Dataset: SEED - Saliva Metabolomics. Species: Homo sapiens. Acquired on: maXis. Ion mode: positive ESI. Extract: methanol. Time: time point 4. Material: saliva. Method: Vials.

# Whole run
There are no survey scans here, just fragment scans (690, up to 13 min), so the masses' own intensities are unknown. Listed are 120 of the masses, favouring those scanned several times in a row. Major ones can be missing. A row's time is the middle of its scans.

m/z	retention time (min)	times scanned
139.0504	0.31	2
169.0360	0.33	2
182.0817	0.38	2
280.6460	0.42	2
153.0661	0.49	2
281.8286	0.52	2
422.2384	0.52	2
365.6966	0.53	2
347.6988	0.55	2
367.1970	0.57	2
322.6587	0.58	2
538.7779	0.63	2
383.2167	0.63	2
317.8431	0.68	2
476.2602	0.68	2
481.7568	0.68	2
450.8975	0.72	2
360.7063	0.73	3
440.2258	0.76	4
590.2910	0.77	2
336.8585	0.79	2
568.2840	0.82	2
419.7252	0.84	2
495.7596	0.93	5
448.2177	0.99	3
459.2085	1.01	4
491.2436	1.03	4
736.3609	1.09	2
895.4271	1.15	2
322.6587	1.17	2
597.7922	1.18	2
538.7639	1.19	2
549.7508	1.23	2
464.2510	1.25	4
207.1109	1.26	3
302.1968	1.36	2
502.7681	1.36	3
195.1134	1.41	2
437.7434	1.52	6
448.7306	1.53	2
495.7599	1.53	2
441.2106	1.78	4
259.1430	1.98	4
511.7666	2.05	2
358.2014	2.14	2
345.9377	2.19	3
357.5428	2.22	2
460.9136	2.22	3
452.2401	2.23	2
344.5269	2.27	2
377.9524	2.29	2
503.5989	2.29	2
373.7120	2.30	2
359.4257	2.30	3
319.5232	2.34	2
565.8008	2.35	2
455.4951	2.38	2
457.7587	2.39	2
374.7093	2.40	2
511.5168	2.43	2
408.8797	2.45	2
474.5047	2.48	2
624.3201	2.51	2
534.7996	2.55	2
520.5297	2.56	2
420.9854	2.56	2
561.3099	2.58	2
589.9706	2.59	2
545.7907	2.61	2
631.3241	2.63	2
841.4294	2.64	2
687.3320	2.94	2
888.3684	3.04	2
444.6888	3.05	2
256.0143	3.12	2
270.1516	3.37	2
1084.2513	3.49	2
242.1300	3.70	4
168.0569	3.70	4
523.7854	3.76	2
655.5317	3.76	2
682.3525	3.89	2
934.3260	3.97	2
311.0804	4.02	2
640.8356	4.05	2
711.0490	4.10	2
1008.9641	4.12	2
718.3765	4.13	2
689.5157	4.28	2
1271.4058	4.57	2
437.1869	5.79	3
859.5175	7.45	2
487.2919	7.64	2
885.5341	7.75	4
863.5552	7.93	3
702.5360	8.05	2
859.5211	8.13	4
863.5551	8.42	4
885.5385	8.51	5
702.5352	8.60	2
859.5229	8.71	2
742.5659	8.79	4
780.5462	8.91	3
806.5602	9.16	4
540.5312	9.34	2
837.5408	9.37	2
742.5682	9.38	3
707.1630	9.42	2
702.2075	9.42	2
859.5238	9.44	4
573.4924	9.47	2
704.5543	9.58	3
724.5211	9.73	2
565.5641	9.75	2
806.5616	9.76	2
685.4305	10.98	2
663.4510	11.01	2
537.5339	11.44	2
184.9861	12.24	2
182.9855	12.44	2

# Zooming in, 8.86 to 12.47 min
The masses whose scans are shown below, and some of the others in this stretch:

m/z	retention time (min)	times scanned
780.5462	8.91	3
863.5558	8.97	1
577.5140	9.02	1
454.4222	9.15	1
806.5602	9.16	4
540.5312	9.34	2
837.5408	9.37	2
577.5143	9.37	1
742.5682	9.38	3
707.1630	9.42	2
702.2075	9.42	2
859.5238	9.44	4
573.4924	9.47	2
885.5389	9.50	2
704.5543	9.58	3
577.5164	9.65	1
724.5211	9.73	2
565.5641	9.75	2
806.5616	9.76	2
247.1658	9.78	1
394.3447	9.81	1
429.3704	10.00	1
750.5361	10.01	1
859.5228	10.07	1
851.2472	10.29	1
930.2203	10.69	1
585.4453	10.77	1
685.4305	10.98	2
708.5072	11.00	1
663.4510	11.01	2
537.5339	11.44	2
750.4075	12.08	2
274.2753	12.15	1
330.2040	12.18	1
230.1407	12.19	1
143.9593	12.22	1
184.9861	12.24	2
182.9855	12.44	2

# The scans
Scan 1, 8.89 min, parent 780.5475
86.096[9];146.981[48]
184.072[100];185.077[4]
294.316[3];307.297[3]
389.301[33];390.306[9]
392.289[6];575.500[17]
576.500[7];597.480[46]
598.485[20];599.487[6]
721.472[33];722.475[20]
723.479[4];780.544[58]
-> Tentative composition C42H80NNaO8P+. Class: Glycerophospholipids.
Fragment ions:
  m/z 780.544 C42H80NNaO8P+ (precursor)
  m/z 722.475 C38H70NNaO8P+ (C4H10 lost)
  m/z 721.472 C39H71NaO8P+ (C3H9N lost)
  m/z 146.981 C2H5NaO4P+
  m/z 86.096 C5H12N+

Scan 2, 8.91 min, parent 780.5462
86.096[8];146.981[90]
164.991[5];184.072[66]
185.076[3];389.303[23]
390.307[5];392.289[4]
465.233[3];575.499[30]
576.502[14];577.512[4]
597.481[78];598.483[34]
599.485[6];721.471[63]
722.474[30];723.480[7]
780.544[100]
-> Tentatively the lipid PC 34:2 (C42H80NO8P, [M+Na]+).
Fragment ions:
  m/z 780.544 C42H80NNaO8P+ (precursor)
  m/z 721.471 C39H71NaO8P+ (C3H9N lost)
  m/z 164.991 C2H7NaO5P+
  m/z 146.981 C2H5NaO4P+
  m/z 86.096 C5H12N+

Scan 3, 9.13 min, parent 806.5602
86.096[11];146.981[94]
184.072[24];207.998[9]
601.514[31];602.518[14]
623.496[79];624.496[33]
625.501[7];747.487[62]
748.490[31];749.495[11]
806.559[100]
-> Tentative composition C44H82NNaO8P+.
Fragment ions:
  m/z 806.559 C44H82NNaO8P+ (precursor)
  m/z 747.487 C41H73NaO8P+ (C3H9N lost)
  m/z 207.998 C3H8NNaO6P+
  m/z 146.981 C2H5NaO4P+
  m/z 86.096 C5H12N+

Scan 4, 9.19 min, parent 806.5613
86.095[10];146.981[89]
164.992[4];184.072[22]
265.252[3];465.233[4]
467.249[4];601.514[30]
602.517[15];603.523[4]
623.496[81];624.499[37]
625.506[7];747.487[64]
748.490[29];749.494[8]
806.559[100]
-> Tentative composition C44H82NNaO8P+. Class: Glycerophospholipids.
Fragment ions:
  m/z 806.559 C44H82NNaO8P+ (precursor)
  m/z 747.487 C41H73NaO8P+ (C3H9N lost)
  m/z 164.992 C2H7NaO5P+
  m/z 146.981 C2H5NaO4P+
  m/z 86.095 C5H12N+

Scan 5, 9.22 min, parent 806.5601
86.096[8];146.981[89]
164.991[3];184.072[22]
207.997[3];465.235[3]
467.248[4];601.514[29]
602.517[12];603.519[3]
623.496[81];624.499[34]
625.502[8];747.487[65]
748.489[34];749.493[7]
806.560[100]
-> Tentative composition C44H82NNaO8P+.
Fragment ions:
  m/z 806.560 C44H82NNaO8P+ (precursor)
  m/z 748.489 C40H72NNaO8P+ (C4H10 lost)
  m/z 747.487 C41H73NaO8P+ (C3H9N lost)
  m/z 146.981 C2H5NaO4P+
  m/z 86.096 C5H12N+

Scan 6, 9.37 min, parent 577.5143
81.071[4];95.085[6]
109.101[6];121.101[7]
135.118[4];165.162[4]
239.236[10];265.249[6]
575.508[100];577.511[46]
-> Ion formula C37H69O4+; adduct and structure open.

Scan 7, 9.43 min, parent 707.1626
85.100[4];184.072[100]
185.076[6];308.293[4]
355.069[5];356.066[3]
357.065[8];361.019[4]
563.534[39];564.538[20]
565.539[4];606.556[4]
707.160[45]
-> Likely siloxane background ion. A better scan would help confirm this.

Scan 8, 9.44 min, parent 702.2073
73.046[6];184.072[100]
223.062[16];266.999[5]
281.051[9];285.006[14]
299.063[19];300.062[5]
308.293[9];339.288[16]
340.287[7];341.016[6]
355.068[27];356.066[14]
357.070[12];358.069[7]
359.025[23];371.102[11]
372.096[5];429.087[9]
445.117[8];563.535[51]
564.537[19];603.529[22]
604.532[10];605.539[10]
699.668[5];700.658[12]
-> Likely siloxane background ion. A better scan would help confirm this.

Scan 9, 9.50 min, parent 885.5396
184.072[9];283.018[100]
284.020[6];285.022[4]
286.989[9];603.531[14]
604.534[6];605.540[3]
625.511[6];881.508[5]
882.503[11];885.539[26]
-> Ion C45H83NaO13P+, likely [M+Na]+ of C45H83O13P; structure open. A better scan would help confirm this.

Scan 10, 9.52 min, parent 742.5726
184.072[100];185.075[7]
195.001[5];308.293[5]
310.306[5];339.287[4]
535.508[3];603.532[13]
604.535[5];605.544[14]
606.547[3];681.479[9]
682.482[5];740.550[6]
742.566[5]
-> Ion C42H81NO7P+, likely [M+H]+ of C42H80NO7P; structure open. A better scan would help confirm this.
Fragment ions:
  m/z 742.566 C42H81NO7P+ (precursor)
  m/z 308.293 C20H38NO+
  m/z 184.072 C5H15NO4P+

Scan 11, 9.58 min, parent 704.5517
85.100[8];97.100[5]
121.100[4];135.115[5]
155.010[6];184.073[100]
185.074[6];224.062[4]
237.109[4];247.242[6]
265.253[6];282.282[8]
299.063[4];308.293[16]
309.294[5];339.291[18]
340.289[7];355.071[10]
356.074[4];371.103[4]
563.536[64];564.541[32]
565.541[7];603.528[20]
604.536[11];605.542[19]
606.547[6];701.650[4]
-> Tentative composition C39H79NO7P+. Class: Glycerophospholipids.
Fragment ions:
  m/z 603.528 C39H71O4+
  m/z 563.536 C37H71O3+
  m/z 339.291 C21H39O3+
  m/z 308.293 C20H38NO+
  m/z 282.282 C18H36NO+
  m/z 265.253 C18H33O+
  m/z 247.242 C18H31+
  m/z 184.073 C5H15NO4P+
  m/z 155.010 C3H8O5P+
  m/z 135.115 C10H15+
  m/z 121.100 C9H13+
  m/z 97.100 C7H13+
  m/z 85.100 C6H13+

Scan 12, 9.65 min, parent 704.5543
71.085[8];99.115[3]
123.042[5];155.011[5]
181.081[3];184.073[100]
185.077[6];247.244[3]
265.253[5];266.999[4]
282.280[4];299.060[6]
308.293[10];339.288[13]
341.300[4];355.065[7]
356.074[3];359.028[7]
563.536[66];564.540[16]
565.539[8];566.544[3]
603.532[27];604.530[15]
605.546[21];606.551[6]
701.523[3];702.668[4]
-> Tentative composition C39H79NO7P+.
Fragment ions:
  m/z 605.546 C39H73O4+
  m/z 604.530 C38H70NO4+
  m/z 603.532 C39H71O4+
  m/z 563.536 C37H71O3+
  m/z 339.288 C21H39O3+
  m/z 308.293 C20H38NO+
  m/z 282.280 C18H36NO+
  m/z 265.253 C18H33O+
  m/z 184.073 C5H15NO4P+
  m/z 155.011 C3H8O5P+
  m/z 71.085 C5H11+

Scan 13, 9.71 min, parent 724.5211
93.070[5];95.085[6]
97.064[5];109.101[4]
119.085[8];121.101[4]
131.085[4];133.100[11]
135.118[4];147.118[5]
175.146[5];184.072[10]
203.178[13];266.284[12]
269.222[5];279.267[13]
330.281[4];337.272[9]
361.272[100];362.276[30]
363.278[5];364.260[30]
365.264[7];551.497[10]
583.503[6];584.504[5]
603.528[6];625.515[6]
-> Tentative composition C41H75NO7P+. A better scan would help confirm this.
Fragment ions:
  m/z 625.515 C41H69O4+
  m/z 584.504 C38H66NO3+
  m/z 361.272 C23H37O3+
  m/z 337.272 C21H37O3+
  m/z 279.267 C19H35O+
  m/z 266.284 C18H36N+
  m/z 203.178 C15H23+
  m/z 184.072 C5H15NO4P+
  m/z 175.146 C13H19+
  m/z 147.118 C11H15+
  m/z 135.118 C10H15+
  m/z 133.100 C10H13+
  m/z 131.085 C10H11+
  m/z 121.101 C9H13+
  m/z 119.085 C9H11+
  m/z 109.101 C8H13+
  m/z 97.064 C6H9O+
  m/z 95.085 C7H11+
  m/z 93.070 C7H9+

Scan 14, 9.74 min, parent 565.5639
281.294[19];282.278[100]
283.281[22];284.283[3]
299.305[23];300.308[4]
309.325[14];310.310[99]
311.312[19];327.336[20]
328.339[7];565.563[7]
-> [M+H]+ of C36H72N2O2; probably N-[2-(hexadecanoylamino)ethyl]octadecanamide, CCCCCCCCCCCCCCCCCC(=O)NCCNC(=O)CCCCCCCCCCCCCCC or a near isomer. Class: Fatty Acyls.
Fragment ions:
  m/z 565.563 C36H73N2O2+ (precursor)
  m/z 327.336 C20H43N2O+
  m/z 310.310 C20H40NO+
  m/z 309.325 C20H41N2+
  m/z 299.305 C18H39N2O+
  m/z 282.278 C18H36NO+
  m/z 281.294 C18H37N2+

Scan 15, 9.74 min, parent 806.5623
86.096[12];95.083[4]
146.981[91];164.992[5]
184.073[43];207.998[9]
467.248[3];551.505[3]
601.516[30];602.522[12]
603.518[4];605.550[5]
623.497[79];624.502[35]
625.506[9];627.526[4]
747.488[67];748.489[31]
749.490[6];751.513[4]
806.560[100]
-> Tentative composition C44H82NNaO8P+.
Fragment ions:
  m/z 806.560 C44H82NNaO8P+ (precursor)
  m/z 747.488 C41H73NaO8P+ (C3H9N lost)
  m/z 164.992 C2H7NaO5P+
  m/z 146.981 C2H5NaO4P+
  m/z 86.096 C5H12N+

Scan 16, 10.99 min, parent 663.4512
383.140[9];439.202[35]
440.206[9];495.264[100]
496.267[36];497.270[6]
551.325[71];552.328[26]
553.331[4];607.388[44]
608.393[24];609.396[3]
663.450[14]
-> [M+H]+ of C42H63O4P, probably Tris(2,4-di-tert-butylphenyl)phosphate, CC(C)(C)c1ccc(OP(=O)(Oc2ccc(C(C)(C)C)cc2C(C)(C)C)Oc2ccc(C(C)(C)C)cc2C(C)(C)C)c(C(C)(C)C)c1. Class: Organic phosphoric acids and derivatives.
Chance of each structure for C42H63O4P [M+H]+:
  Tris(2,4-di-tert-butylphenyl)phosphate, CC(C)(C)c1ccc(OP(=O)(Oc2ccc(C(C)(C)C)cc2C(C)(C)C)Oc2ccc(C(C)(C)C)cc2C(C)(C)C)c(C(C)(C)C)c1 (84%)
  not listed (16%)
Fragment ions:
  m/z 663.450 C42H64O4P+ (precursor)
  m/z 607.388 C38H56O4P+ (C4H8 lost)
  m/z 551.325 C34H48O4P+
  m/z 495.264 C30H40O4P+
  m/z 439.202 C26H32O4P+
  m/z 383.140 C22H24O4P+

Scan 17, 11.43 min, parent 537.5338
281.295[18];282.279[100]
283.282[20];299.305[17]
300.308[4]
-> [M+H]+ of C34H68N2O2; a weak lead is N-[2-(hexadecanoylamino)ethyl]hexadecanamide, CCCCCCCCCCCCCCCC(=O)NCCNC(=O)CCCCCCCCCCCCCCC or something close to it. Class: Fatty Acyls.
Fragment ions:
  m/z 299.305 C18H39N2O+
  m/z 282.279 C18H36NO+
  m/z 281.295 C18H37N2+

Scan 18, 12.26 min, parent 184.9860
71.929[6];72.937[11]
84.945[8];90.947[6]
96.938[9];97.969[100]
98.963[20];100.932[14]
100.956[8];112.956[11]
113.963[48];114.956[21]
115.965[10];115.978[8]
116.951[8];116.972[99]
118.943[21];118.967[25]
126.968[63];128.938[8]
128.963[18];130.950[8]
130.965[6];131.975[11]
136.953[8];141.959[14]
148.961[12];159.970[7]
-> Likely inorganic or metal-containing ion.

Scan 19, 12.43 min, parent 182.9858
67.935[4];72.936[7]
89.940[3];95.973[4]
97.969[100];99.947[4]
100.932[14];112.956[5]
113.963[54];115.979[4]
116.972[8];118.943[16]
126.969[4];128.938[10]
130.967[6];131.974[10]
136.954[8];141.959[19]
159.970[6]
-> Likely inorganic or metal-containing ion.

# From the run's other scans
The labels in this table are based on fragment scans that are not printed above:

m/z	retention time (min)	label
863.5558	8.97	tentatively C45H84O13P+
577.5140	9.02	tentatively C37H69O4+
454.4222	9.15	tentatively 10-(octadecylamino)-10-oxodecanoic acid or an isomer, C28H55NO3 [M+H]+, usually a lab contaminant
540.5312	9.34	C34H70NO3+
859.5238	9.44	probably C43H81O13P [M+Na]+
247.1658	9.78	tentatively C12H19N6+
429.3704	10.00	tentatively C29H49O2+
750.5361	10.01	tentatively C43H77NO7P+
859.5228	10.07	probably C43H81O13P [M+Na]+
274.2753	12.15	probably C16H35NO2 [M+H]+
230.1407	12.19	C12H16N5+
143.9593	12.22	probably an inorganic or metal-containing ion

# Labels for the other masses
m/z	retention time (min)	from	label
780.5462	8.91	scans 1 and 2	tentatively PC 34:2, C42H80NO8P [M+Na]+
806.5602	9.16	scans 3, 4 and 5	tentatively C44H82NNaO8P+
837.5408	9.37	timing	probably [M+H]+ of the molecule that gives 859.5238 (C43H81O13P)
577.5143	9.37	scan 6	probably C37H69O4+
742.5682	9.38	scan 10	probably C42H80NO7P [M+H]+
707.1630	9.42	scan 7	probably a siloxane background ion
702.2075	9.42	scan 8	probably a siloxane background ion
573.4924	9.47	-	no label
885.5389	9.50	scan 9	probably C45H83O13P [M+Na]+
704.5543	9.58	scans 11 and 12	tentatively C39H79NO7P+
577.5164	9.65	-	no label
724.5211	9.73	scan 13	tentatively C41H75NO7P+
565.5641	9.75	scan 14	likely N-[2-(hexadecanoylamino)ethyl]octadecanamide or an isomer, C36H72N2O2 [M+H]+, usually a lab contaminant
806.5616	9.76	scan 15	tentatively C44H82NNaO8P+
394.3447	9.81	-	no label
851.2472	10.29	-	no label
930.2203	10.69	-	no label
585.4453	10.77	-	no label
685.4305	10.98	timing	probably [M+Na]+ of the molecule that gives 663.4510 (likely Tris(2,4-di-tert-butylphenyl)phosphate), usually a lab contaminant
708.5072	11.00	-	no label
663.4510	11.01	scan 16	likely Tris(2,4-di-tert-butylphenyl)phosphate, C42H63O4P [M+H]+, usually a lab contaminant
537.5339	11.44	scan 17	tentatively N-[2-(hexadecanoylamino)ethyl]hexadecanamide or an isomer, C34H68N2O2 [M+H]+, usually a lab contaminant
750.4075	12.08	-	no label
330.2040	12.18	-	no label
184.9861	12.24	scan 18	probably an inorganic or metal-containing ion
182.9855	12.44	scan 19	probably an inorganic or metal-containing ion

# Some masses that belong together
- At 9.44 min, 2 masses probably come from one molecule, C43H81O13P: 859.5238 [M+Na]+ and 837.5408 [M+H]+.
- At 11.01 min, 2 masses probably come from one molecule, likely Tris(2,4-di-tert-butylphenyl)phosphate (C42H63O4P), usually a lab contaminant: 663.4510 [M+H]+ and 685.4305 [M+Na]+.